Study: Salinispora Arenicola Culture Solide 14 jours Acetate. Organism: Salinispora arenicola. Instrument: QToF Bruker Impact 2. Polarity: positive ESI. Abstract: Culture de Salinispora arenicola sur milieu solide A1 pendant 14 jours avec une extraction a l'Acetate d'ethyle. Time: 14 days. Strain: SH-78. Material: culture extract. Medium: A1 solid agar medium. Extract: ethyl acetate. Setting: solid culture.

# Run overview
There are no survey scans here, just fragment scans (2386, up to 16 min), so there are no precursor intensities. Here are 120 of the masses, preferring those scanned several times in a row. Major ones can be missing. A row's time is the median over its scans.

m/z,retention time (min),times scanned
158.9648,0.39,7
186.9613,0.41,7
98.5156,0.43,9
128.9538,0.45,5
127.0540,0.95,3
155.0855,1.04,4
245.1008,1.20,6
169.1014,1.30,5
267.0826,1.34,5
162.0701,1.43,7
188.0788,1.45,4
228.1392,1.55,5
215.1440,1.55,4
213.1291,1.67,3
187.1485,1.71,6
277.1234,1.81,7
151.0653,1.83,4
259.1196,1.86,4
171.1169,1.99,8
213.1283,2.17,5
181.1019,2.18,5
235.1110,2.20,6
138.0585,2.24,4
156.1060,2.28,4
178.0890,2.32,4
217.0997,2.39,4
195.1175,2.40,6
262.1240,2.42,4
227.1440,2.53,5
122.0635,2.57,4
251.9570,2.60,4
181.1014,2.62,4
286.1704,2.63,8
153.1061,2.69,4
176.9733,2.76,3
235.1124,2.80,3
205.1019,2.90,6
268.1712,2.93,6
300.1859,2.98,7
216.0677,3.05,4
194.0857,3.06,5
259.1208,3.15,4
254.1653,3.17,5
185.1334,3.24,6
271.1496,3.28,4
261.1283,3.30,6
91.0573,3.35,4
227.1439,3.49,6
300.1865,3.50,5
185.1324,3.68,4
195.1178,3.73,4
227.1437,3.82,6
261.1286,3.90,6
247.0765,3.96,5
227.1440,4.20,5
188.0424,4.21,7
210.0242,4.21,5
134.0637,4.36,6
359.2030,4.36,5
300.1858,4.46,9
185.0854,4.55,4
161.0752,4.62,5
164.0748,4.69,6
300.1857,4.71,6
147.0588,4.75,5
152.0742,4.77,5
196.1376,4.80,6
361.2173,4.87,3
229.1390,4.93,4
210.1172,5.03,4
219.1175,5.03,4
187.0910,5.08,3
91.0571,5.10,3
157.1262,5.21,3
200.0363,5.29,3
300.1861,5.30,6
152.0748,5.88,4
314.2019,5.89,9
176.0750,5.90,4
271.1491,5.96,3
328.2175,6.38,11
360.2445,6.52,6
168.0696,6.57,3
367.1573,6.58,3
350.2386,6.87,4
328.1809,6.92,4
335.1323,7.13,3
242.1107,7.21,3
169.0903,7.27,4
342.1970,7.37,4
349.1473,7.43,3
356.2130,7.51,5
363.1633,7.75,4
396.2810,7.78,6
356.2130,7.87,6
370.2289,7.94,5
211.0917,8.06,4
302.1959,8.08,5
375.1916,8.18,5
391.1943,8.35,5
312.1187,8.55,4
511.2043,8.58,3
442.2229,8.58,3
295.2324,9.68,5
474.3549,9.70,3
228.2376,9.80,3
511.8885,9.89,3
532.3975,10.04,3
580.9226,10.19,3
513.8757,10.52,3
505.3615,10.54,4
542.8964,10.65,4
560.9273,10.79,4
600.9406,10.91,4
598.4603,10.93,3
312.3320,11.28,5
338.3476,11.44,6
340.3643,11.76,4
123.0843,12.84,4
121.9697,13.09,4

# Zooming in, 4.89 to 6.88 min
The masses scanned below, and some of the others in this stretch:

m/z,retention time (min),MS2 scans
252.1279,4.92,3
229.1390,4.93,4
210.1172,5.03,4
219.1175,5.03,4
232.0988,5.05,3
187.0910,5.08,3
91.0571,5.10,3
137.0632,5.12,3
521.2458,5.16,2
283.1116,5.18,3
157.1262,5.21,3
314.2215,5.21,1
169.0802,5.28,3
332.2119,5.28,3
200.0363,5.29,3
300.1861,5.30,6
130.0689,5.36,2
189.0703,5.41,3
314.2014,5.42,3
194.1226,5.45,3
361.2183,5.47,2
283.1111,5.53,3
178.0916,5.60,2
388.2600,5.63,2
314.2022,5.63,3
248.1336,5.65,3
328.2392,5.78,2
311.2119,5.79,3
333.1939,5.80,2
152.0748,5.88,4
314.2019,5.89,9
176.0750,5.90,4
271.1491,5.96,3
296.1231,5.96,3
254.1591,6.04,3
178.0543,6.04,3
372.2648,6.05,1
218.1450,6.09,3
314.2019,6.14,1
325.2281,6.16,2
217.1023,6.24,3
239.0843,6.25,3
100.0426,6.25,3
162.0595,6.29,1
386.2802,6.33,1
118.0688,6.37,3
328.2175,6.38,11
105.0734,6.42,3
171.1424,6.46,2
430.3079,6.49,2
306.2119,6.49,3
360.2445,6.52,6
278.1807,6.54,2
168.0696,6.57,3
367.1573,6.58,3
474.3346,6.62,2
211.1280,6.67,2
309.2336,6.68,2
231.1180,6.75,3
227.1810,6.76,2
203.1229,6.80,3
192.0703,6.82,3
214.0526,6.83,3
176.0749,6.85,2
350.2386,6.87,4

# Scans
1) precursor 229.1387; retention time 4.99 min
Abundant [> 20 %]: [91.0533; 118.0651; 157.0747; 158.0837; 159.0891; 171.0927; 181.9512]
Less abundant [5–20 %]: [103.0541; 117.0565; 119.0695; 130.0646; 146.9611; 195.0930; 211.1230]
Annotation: C14H17N2O+; most likely C14H16N2O as [M+H]+. No structure assigned. Estimated probability 0.71.
Peaks: 91.0533 = C7H7+ (C7H10N2O lost) | 103.0541 = C8H7+ (C6H10N2O lost) | 117.0565 = C8H7N+• | 118.0651 = C8H8N+ (C6H9NO lost) | 130.0646 = C9H8N+ (C5H9NO lost) | 158.0837 = C10H10N2+• | 171.0927 = C11H11N2+ (C3H6O lost) | 195.0930 = C13H11N2+ | 211.1230 = C14H15N2+ (H2O lost)

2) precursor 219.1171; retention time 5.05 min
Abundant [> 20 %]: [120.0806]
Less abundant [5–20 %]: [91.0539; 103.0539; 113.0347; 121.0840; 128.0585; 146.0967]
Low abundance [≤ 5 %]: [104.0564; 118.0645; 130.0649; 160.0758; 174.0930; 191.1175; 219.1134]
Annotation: C12H15N2O2+; most likely C12H14N2O2 as [M+H]+. No structure assigned. Estimated probability 0.81.
Peaks: 91.0539 = C7H7+ (C5H8N2O2 lost) | 103.0539 = C8H7+ (C4H8N2O2 lost) | 113.0347 = C4H5N2O2+ (C8H10 lost) | 120.0806 = C8H10N+ (C4H5NO2 lost) | 130.0649 = C9H8N+ (C3H7NO2 lost) | 146.0967 = C10H12N+ (C2H3NO2 lost) | 219.1134 = precursor

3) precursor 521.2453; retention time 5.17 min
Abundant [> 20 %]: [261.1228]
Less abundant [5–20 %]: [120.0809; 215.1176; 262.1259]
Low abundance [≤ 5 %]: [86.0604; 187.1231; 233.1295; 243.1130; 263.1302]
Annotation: Composition C28H33N4O6+; not identified further. Estimated probability 1.00.
Peaks: 120.0809 = C8H10N+ | 215.1176 = C13H15N2O+ | 261.1228 = C14H17N2O3+

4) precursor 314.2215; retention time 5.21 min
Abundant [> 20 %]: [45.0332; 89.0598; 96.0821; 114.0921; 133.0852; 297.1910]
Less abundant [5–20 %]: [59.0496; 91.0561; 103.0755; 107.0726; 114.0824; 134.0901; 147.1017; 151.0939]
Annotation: Best ion formula, uncertain: C13H32NO7+. This spectrum alone may not be enough to confirm it. Estimated probability 0.64.
Peaks: 45.0332 = C2H5O+ | 59.0496 = C3H7O+ | 89.0598 = C4H9O2+ | 103.0755 = C5H11O2+ | 133.0852 = C6H13O3+ | 147.1017 = C7H15O3+ | 297.1910 = C13H29O7+ (NH3 lost)

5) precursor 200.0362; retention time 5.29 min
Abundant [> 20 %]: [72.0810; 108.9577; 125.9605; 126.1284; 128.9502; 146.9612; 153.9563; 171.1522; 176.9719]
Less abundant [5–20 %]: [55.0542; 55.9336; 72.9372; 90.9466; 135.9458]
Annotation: Likely inorganic or metal-containing ion. Estimated probability 0.80.

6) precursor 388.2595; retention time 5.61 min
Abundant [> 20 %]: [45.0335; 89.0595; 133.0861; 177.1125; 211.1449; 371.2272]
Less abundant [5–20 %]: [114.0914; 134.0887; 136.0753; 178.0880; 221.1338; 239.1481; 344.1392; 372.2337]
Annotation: [M+NH4]+ of C16H34O9, probably Octaethylene glycol, OCCOCCOCCOCCOCCOCCOCCOCCO. Estimated probability 0.88. Class: Organooxygen compounds.
Ranked candidates for C16H34O9 [M+NH4]+: Octaethylene glycol, OCCOCCOCCOCCOCCOCCOCCOCCO 0.88 | other 0.12
Peaks: 45.0335 = C2H5O+ | 89.0595 = C4H9O2+ | 133.0861 = C6H13O3+ | 177.1125 = C8H17O4+ | 239.1481 = C10H23O6+ (C6H15NO3 lost) | 371.2272 = C16H35O9+ (NH3 lost)

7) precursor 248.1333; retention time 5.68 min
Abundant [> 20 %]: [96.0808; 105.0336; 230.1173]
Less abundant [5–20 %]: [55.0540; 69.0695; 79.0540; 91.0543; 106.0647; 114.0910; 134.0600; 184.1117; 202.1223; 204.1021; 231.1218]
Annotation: C14H18NO3+; most likely C14H17NO3 as [M+H]+. No structure assigned. Estimated probability 0.83.
Peaks: 55.0540 = C4H7+ (C10H11NO3 lost) | 69.0695 = C5H9+ (C9H9NO3 lost) | 79.0540 = C6H7+ (C8H11NO3 lost) | 91.0543 = C7H7+ (C7H11NO3 lost) | 96.0808 = C6H10N+ (C8H8O3 lost) | 105.0336 = C7H5O+ (C7H13NO2 lost) | 106.0647 = C7H8N+ (C7H10O3 lost) | 114.0910 = C6H12NO+ (C8H6O2 lost) | 134.0600 = C8H8NO+ (C6H10O2 lost) | 184.1117 = C13H14N+ (CH2O2 + H2O lost) | 202.1223 = C13H16NO+ (CH2O2 lost) | 204.1021 = C12H14NO2+ (C2H4O lost) | 230.1173 = C14H16NO2+ (H2O lost)

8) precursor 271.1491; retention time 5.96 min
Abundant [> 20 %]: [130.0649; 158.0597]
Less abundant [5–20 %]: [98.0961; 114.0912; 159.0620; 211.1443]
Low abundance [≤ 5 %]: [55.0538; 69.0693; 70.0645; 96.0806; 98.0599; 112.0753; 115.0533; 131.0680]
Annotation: Best ion formula, uncertain: C16H19N2O2+. Estimated probability 0.63.
Peaks: 96.0806 = C6H10N+ (C10H9NO2 lost) | 98.0961 = C6H12N+ (C10H7NO2 lost) | 114.0912 = C6H12NO+ (C10H7NO lost) | 130.0649 = C9H8N+ (C7H11NO2 lost) | 158.0597 = C10H8NO+ (C6H11NO lost)

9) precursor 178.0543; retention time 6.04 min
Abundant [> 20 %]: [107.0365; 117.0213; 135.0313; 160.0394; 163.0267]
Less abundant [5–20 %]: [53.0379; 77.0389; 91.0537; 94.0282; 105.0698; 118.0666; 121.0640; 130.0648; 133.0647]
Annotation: C9H8NO3+; most likely C9H7NO3 as [M+H]+. No structure assigned. Estimated probability 0.85.
Peaks: 53.0379 = C4H5+ (C5H3NO3 lost) | 77.0389 = C6H5+ (C3H3NO3 lost) | 91.0537 = C7H7+ (C2HNO3 lost) | 94.0282 = C5H4NO+ (C4H4O2 lost) | 107.0365 = C6H5NO+• | 135.0313 = C7H5NO2+• | 160.0394 = C9H6NO2+ (H2O lost) | 163.0267 = C8H5NO3+•

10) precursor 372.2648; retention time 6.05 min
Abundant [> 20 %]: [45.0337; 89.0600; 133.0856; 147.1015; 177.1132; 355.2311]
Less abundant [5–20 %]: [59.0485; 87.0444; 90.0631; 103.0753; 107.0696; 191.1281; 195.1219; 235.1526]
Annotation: C16H38NO8+; most likely C16H34O8 as [M+NH4]+. No structure assigned. Estimated probability 0.96.
Ranked candidates for C16H34O8 [M+NH4]+: COCCOCCOCCOCCOCCOCCOCCOC 0.08 | CC(O)COC(C)COCCOCCOCCOCCOCCO (in silico) 0.06 | OCCCOCCOCCOCCOCCOCCOCCCO 0.04 | other 0.82
Peaks: 45.0337 = C2H5O+ | 59.0485 = C3H7O+ | 87.0444 = C4H7O2+ | 89.0600 = C4H9O2+ | 103.0753 = C5H11O2+ | 107.0696 = C4H11O3+ | 133.0856 = C6H13O3+ | 147.1015 = C7H15O3+ | 177.1132 = C8H17O4+ | 191.1281 = C9H19O4+ | 195.1219 = C8H19O5+ (C8H19NO3 lost) | 355.2311 = C16H35O8+ (NH3 lost)

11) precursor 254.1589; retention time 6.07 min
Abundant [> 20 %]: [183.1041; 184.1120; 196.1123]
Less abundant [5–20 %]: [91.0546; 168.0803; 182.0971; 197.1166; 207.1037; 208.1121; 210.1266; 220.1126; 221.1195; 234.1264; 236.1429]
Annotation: C17H20NO+; most likely C17H19NO as [M+H]+. No structure assigned. Estimated probability 0.71.
Peaks: 91.0546 = C7H7+ (C10H13NO lost) | 168.0803 = C12H10N+ (C5H10O lost) | 182.0971 = C13H12N+ (C4H8O lost) | 183.1041 = C13H13N+• | 184.1120 = C13H14N+ (C4H6O lost) | 196.1123 = C14H14N+ (C3H6O lost) | 207.1037 = C15H13N+• | 208.1121 = C15H14N+ (C2H6O lost) | 210.1266 = C15H16N+ (C2H4O lost) | 220.1126 = C16H14N+ | 221.1195 = C16H15N+• | 236.1429 = C17H18N+ (H2O lost)

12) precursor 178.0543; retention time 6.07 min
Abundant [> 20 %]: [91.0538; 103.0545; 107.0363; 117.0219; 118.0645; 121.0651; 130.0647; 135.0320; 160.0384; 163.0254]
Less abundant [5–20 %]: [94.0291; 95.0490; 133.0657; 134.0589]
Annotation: C9H8NO3+; most likely C9H7NO3 as [M+H]+. No structure assigned. Estimated probability 0.84.
Peaks: 91.0538 = C7H7+ (C2HNO3 lost) | 94.0291 = C5H4NO+ (C4H4O2 lost) | 95.0490 = C6H7O+ (C3HNO2 lost) | 103.0545 = C8H7+ (CHNO3 lost) | 107.0363 = C6H5NO+• | 134.0589 = C8H8NO+ (CO2 lost) | 135.0320 = C7H5NO2+• | 160.0384 = C9H6NO2+ (H2O lost) | 163.0254 = C8H5NO3+•

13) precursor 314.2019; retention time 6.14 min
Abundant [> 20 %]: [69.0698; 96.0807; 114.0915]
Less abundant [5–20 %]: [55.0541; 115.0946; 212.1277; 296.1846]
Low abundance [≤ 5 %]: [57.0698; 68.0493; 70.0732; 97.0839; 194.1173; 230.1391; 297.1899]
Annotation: Composition C16H28NO5+; not identified further. A better scan would help confirm this. Estimated probability 0.92.
Peaks: 55.0541 = C4H7+ | 57.0698 = C4H9+ | 69.0698 = C5H9+ | 96.0807 = C6H10N+ | 114.0915 = C6H12NO+ | 194.1173 = C11H16NO2+ (C5H12O3 lost) | 212.1277 = C11H18NO3+ (C5H10O2 lost) | 296.1846 = C16H26NO4+ (H2O lost)

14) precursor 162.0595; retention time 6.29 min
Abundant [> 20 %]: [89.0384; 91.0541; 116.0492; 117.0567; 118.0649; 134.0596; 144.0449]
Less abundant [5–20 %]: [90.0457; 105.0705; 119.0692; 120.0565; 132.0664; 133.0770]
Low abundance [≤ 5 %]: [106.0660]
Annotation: Best ion formula, uncertain: C6H12NO2S+. This spectrum alone may not be enough to confirm it. Much of the strong signal is not assigned to this ion.

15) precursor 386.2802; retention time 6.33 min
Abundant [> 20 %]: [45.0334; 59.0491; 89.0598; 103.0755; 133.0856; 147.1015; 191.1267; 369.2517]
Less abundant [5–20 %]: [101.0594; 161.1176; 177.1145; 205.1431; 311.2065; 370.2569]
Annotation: C17H40NO8+; most likely C17H36O8 as [M+NH4]+. No structure assigned. Estimated probability 0.94. Class: Organooxygen compounds.
Peaks: 45.0334 = C2H5O+ | 59.0491 = C3H7O+ | 89.0598 = C4H9O2+ | 101.0594 = C5H9O2+ | 103.0755 = C5H11O2+ | 133.0856 = C6H13O3+ | 147.1015 = C7H15O3+ | 161.1176 = C8H17O3+ | 177.1145 = C11H15NO+• | 191.1267 = C9H19O4+ | 205.1431 = C10H21O4+ | 311.2065 = C14H31O7+ (C3H9NO lost)

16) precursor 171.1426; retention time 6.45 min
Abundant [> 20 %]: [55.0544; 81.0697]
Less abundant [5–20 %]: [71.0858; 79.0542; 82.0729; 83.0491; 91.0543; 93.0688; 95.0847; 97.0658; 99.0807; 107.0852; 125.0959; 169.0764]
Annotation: C10H19O2+; most likely C10H18O2 as [M+H]+. No structure assigned. Estimated probability 0.73.
Peaks: 55.0544 = C4H7+ (C6H12O2 lost) | 71.0858 = C5H11+ (C5H8O2 lost) | 79.0542 = C6H7+ | 81.0697 = C6H9+ (C4H10O2 lost) | 83.0491 = C5H7O+ (C5H12O lost) | 91.0543 = C7H7+ | 93.0688 = C7H9+ | 95.0847 = C7H11+ (C3H8O2 lost) | 97.0658 = C6H9O+ (C4H10O lost) | 99.0807 = C6H11O+ (C4H8O lost) | 107.0852 = C8H11+ | 125.0959 = C8H13O+ (C2H6O lost)

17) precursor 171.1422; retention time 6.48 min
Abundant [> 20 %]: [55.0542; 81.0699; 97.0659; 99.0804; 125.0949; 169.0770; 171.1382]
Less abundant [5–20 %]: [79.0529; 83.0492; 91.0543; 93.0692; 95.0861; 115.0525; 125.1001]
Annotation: C10H19O2+; most likely C10H18O2 as [M+H]+. No structure assigned. Estimated probability 0.72.
Peaks: 55.0542 = C4H7+ (C6H12O2 lost) | 81.0699 = C6H9+ (C4H10O2 lost) | 83.0492 = C5H7O+ (C5H12O lost) | 91.0543 = C7H7+ | 93.0692 = C7H9+ | 95.0861 = C7H11+ (C3H8O2 lost) | 97.0659 = C6H9O+ (C4H10O lost) | 99.0804 = C6H11O+ (C4H8O lost) | 125.0949 = C8H13O+ (C2H6O lost) | 171.1382 = precursor

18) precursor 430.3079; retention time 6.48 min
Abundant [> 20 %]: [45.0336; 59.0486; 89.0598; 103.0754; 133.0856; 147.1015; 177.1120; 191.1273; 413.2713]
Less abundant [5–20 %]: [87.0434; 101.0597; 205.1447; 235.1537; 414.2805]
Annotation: C19H44NO9+; most likely C19H40O9 as [M+NH4]+. No structure assigned. Estimated probability 0.94. Class: Organooxygen compounds.
Peaks: 45.0336 = C2H5O+ | 59.0486 = C3H7O+ | 87.0434 = C4H7O2+ | 89.0598 = C4H9O2+ | 101.0597 = C5H9O2+ | 103.0754 = C5H11O2+ | 133.0856 = C6H13O3+ | 147.1015 = C7H15O3+ | 177.1120 = C8H17O4+ | 191.1273 = C9H19O4+ | 205.1447 = C10H21O4+ | 235.1537 = C11H23O5+

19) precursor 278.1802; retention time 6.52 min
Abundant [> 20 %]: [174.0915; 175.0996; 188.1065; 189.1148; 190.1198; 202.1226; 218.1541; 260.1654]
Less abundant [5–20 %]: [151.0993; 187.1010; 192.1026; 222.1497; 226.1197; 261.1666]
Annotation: Best ion formula, uncertain: C16H24NO3+. Estimated probability 0.75.
Peaks: 174.0915 = C11H12NO+ (C5H12O2 lost) | 175.0996 = C11H13NO+• | 188.1065 = C12H14NO+ (C4H10O2 lost) | 189.1148 = C12H15NO+• | 192.1026 = C11H14NO2+ (C5H10O lost) | 202.1226 = C13H16NO+ (C3H8O2 lost) | 218.1541 = C14H20NO+ (C2H4O2 lost) | 222.1497 = C13H20NO2+ (C3H4O lost) | 260.1654 = C16H22NO2+ (H2O lost)

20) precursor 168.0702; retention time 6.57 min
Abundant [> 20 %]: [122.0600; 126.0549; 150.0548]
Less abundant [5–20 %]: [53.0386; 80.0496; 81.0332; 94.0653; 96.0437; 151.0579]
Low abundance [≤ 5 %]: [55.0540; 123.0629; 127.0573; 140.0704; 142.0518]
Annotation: C8H10NO3+; most likely C8H9NO3 as [M+H]+. No structure assigned. Estimated probability 0.76.
Peaks: 53.0386 = C4H5+ (C4H5NO3 lost) | 80.0496 = C5H6N+ (C3H4O3 lost) | 81.0332 = C5H5O+ (C3H5NO2 lost) | 94.0653 = C6H8N+ (C2H2O3 lost) | 96.0437 = C5H6NO+ (C3H4O2 lost) | 122.0600 = C7H8NO+ (CH2O2 lost) | 126.0549 = C6H8NO2+ (C2H2O lost) | 140.0704 = C7H10NO2+ (CO lost) | 150.0548 = C8H8NO2+ (H2O lost)

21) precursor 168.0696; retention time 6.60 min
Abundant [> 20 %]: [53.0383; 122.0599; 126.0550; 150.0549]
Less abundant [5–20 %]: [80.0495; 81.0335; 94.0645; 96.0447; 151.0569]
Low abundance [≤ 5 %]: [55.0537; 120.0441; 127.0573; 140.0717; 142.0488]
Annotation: C8H10NO3+; most likely C8H9NO3 as [M+H]+. No structure assigned. Estimated probability 0.76.
Peaks: 53.0383 = C4H5+ (C4H5NO3 lost) | 55.0537 = C4H7+ (C4H3NO3 lost) | 80.0495 = C5H6N+ (C3H4O3 lost) | 81.0335 = C5H5O+ (C3H5NO2 lost) | 94.0645 = C6H8N+ (C2H2O3 lost) | 96.0447 = C5H6NO+ (C3H4O2 lost) | 122.0599 = C7H8NO+ (CH2O2 lost) | 126.0550 = C6H8NO2+ (C2H2O lost) | 142.0488 = C6H8NO3+ (C2H2 lost) | 150.0549 = C8H8NO2+ (H2O lost)

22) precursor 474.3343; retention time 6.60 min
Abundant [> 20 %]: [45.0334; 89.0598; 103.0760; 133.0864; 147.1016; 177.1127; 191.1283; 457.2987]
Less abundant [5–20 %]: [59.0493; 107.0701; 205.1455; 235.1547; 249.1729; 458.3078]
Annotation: C21H48NO10+; most likely C21H44O10 as [M+NH4]+. No structure assigned. Estimated probability 0.94.
Ranked candidates for C21H44O10 [M+NH4]+: CCOCCOCCOCCOCCOCCOCCOCCOCCOCCOC 0.12 | other 0.88
Peaks: 45.0334 = C2H5O+ | 59.0493 = C3H7O+ | 89.0598 = C4H9O2+ | 103.0760 = C5H11O2+ | 107.0701 = C4H11O3+ | 133.0864 = C6H13O3+ | 147.1016 = C7H15O3+ | 177.1127 = C8H17O4+ | 191.1283 = C9H19O4+ | 235.1547 = C11H23O5+ | 457.2987 = C21H45O10+ (NH3 lost)

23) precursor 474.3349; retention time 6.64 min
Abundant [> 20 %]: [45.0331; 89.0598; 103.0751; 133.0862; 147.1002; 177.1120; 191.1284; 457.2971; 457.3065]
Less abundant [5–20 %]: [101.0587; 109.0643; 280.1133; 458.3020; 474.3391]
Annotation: C21H48NO10+; most likely C21H44O10 as [M+NH4]+. No structure assigned. Estimated probability 0.92. Class: Organooxygen compounds. A better scan would help confirm this.
Ranked candidates for C21H44O10 [M+NH4]+: CCOCCOCCOCCOCCOCCOCCOCCOCCOCCOC 0.11 | other 0.89
Peaks: 45.0331 = C2H5O+ | 89.0598 = C4H9O2+ | 101.0587 = C5H9O2+ | 103.0751 = C5H11O2+ | 109.0643 = C7H9O+ | 133.0862 = C6H13O3+ | 177.1120 = C8H17O4+ | 191.1284 = C9H19O4+

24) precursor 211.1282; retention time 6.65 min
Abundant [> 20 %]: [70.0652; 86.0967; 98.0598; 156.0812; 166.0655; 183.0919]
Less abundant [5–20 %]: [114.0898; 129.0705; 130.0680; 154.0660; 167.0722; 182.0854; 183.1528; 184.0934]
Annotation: C14H15N2+; most likely C14H14N2 as [M+H]+. No structure assigned. Estimated probability 0.79.
Peaks: 70.0652 = C4H8N+ (C10H7N lost) | 129.0705 = C10H9+ (C4H6N2 lost) | 154.0660 = C11H8N+ (C3H7N lost) | 156.0812 = C11H10N+ (C3H5N lost) | 166.0655 = C12H8N+ (C2H7N lost) | 183.0919 = C12H11N2+ (C2H4 lost)

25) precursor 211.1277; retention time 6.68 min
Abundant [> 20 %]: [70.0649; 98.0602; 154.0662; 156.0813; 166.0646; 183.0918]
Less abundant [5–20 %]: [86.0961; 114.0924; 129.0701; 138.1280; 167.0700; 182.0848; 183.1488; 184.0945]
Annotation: C14H15N2+; most likely C14H14N2 as [M+H]+. No structure assigned. Estimated probability 0.79.
Peaks: 70.0649 = C4H8N+ (C10H7N lost) | 129.0701 = C10H9+ (C4H6N2 lost) | 154.0662 = C11H8N+ (C3H7N lost) | 156.0813 = C11H10N+ (C3H5N lost) | 166.0646 = C12H8N+ (C2H7N lost) | 182.0848 = C12H10N2+• | 183.0918 = C12H11N2+ (C2H4 lost)

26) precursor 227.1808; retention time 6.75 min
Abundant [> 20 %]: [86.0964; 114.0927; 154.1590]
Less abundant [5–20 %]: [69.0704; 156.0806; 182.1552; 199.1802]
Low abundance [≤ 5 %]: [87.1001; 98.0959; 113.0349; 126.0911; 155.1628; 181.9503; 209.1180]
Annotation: C12H23N2O2+; most likely C12H22N2O2 as [M+H]+. No structure assigned. Estimated probability 0.72.
Peaks: 69.0704 = C5H9+ (C7H14N2O2 lost) | 86.0964 = C5H12N+ (C7H11NO2 lost) | 154.1590 = C10H20N+ (C2H3NO2 lost) | 182.1552 = C11H20NO+ (CH3NO lost) | 199.1802 = C11H23N2O+ (CO lost)

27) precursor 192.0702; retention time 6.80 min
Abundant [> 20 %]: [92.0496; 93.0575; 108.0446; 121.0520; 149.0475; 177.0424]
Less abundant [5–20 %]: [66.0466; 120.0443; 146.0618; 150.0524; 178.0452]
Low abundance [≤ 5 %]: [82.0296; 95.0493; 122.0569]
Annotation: C10H10NO3+; most likely C10H9NO3 as [M+H]+. No structure assigned. Estimated probability 0.78.
Peaks: 82.0296 = C4H4NO+ (C6H6O2 lost) | 92.0496 = C6H6N+ (C4H4O3 lost) | 93.0575 = C6H7N+• | 108.0446 = C6H6NO+ (C4H4O2 lost) | 120.0443 = C7H6NO+ (C3H4O2 lost) | 121.0520 = C7H7NO+• | 149.0475 = C8H7NO2+• | 177.0424 = C9H7NO3+•

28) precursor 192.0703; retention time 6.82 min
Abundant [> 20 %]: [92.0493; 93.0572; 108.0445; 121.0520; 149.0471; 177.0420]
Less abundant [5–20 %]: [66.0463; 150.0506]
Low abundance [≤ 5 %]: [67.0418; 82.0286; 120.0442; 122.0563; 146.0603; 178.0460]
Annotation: C10H10NO3+; most likely C10H9NO3 as [M+H]+. No structure assigned. Estimated probability 0.78.
Peaks: 82.0286 = C4H4NO+ (C6H6O2 lost) | 92.0493 = C6H6N+ (C4H4O3 lost) | 93.0572 = C6H7N+• | 108.0445 = C6H6NO+ (C4H4O2 lost) | 120.0442 = C7H6NO+ (C3H4O2 lost) | 121.0520 = C7H7NO+• | 146.0603 = C9H8NO+ (CH2O2 lost) | 149.0471 = C8H7NO2+• | 177.0420 = C9H7NO3+•

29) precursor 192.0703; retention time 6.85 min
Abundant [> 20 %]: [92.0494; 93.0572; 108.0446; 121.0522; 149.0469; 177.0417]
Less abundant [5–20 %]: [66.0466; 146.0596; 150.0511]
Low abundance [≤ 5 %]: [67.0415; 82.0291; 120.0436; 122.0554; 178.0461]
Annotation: C10H10NO3+; most likely C10H9NO3 as [M+H]+. No structure assigned. Estimated probability 0.78.
Peaks: 82.0291 = C4H4NO+ (C6H6O2 lost) | 92.0494 = C6H6N+ (C4H4O3 lost) | 93.0572 = C6H7N+• | 108.0446 = C6H6NO+ (C4H4O2 lost) | 121.0522 = C7H7NO+• | 146.0596 = C9H8NO+ (CH2O2 lost) | 149.0469 = C8H7NO2+• | 177.0417 = C9H7NO3+•

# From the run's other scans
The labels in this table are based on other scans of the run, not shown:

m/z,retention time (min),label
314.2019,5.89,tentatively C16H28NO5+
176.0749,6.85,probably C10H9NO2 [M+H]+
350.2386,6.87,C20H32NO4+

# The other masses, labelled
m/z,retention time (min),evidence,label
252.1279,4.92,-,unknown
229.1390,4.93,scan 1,probably C14H16N2O [M+H]+
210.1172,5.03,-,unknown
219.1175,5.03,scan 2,probably C12H14N2O2 [M+H]+
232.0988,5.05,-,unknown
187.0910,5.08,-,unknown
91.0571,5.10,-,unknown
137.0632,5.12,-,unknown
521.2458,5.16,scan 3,C28H33N4O6+
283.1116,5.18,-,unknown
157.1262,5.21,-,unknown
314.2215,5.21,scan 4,tentatively C13H32NO7+
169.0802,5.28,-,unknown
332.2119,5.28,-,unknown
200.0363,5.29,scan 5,probably an inorganic or metal-containing ion
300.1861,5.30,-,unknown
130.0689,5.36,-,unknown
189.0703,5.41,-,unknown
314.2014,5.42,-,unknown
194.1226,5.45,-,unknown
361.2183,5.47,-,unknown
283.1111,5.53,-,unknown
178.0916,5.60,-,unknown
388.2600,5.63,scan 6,"likely Octaethylene glycol, C16H34O9 [M+NH4]+, usually a lab contaminant"
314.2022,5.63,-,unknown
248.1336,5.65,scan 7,probably C14H17NO3 [M+H]+
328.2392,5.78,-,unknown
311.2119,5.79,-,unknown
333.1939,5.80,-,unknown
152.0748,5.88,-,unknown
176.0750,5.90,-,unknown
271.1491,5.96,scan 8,tentatively C16H19N2O2+
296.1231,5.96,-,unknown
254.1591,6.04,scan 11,probably C17H19NO [M+H]+
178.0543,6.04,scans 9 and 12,probably C9H7NO3 [M+H]+
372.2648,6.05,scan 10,probably C16H34O8 [M+NH4]+
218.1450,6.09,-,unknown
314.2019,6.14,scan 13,probably C16H28NO5+
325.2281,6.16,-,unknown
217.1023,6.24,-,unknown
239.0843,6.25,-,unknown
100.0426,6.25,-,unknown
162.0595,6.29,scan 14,tentatively C6H12NO2S+ (the spectrum may be mixed)
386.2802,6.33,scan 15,"probably C17H36O8 [M+NH4]+, in a PEG-type series, so probably a contaminant"
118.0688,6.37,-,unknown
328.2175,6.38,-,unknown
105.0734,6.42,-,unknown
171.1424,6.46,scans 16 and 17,probably C10H18O2 [M+H]+
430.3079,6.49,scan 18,"probably C19H40O9 [M+NH4]+, in a PEG-type series, so probably a contaminant"
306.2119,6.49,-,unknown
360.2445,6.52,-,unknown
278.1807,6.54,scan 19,tentatively C16H24NO3+
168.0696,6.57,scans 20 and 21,probably C8H9NO3 [M+H]+
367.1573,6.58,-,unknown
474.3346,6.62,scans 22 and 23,"probably C21H44O10 [M+NH4]+, in a PEG-type series, so probably a contaminant"
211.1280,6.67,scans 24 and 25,probably C14H14N2 [M+H]+
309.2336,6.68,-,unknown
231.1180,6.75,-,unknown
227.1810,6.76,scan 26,probably C12H22N2O2 [M+H]+
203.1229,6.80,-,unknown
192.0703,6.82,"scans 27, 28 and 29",probably C10H9NO3 [M+H]+
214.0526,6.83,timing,probably [M+Na]+ of the molecule that gives 192.0703 (C10H9NO3)

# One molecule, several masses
- At 6.82 min, 2 masses probably come from one molecule, C10H9NO3: 192.0703 [M+H]+ and 214.0526 [M+Na]+.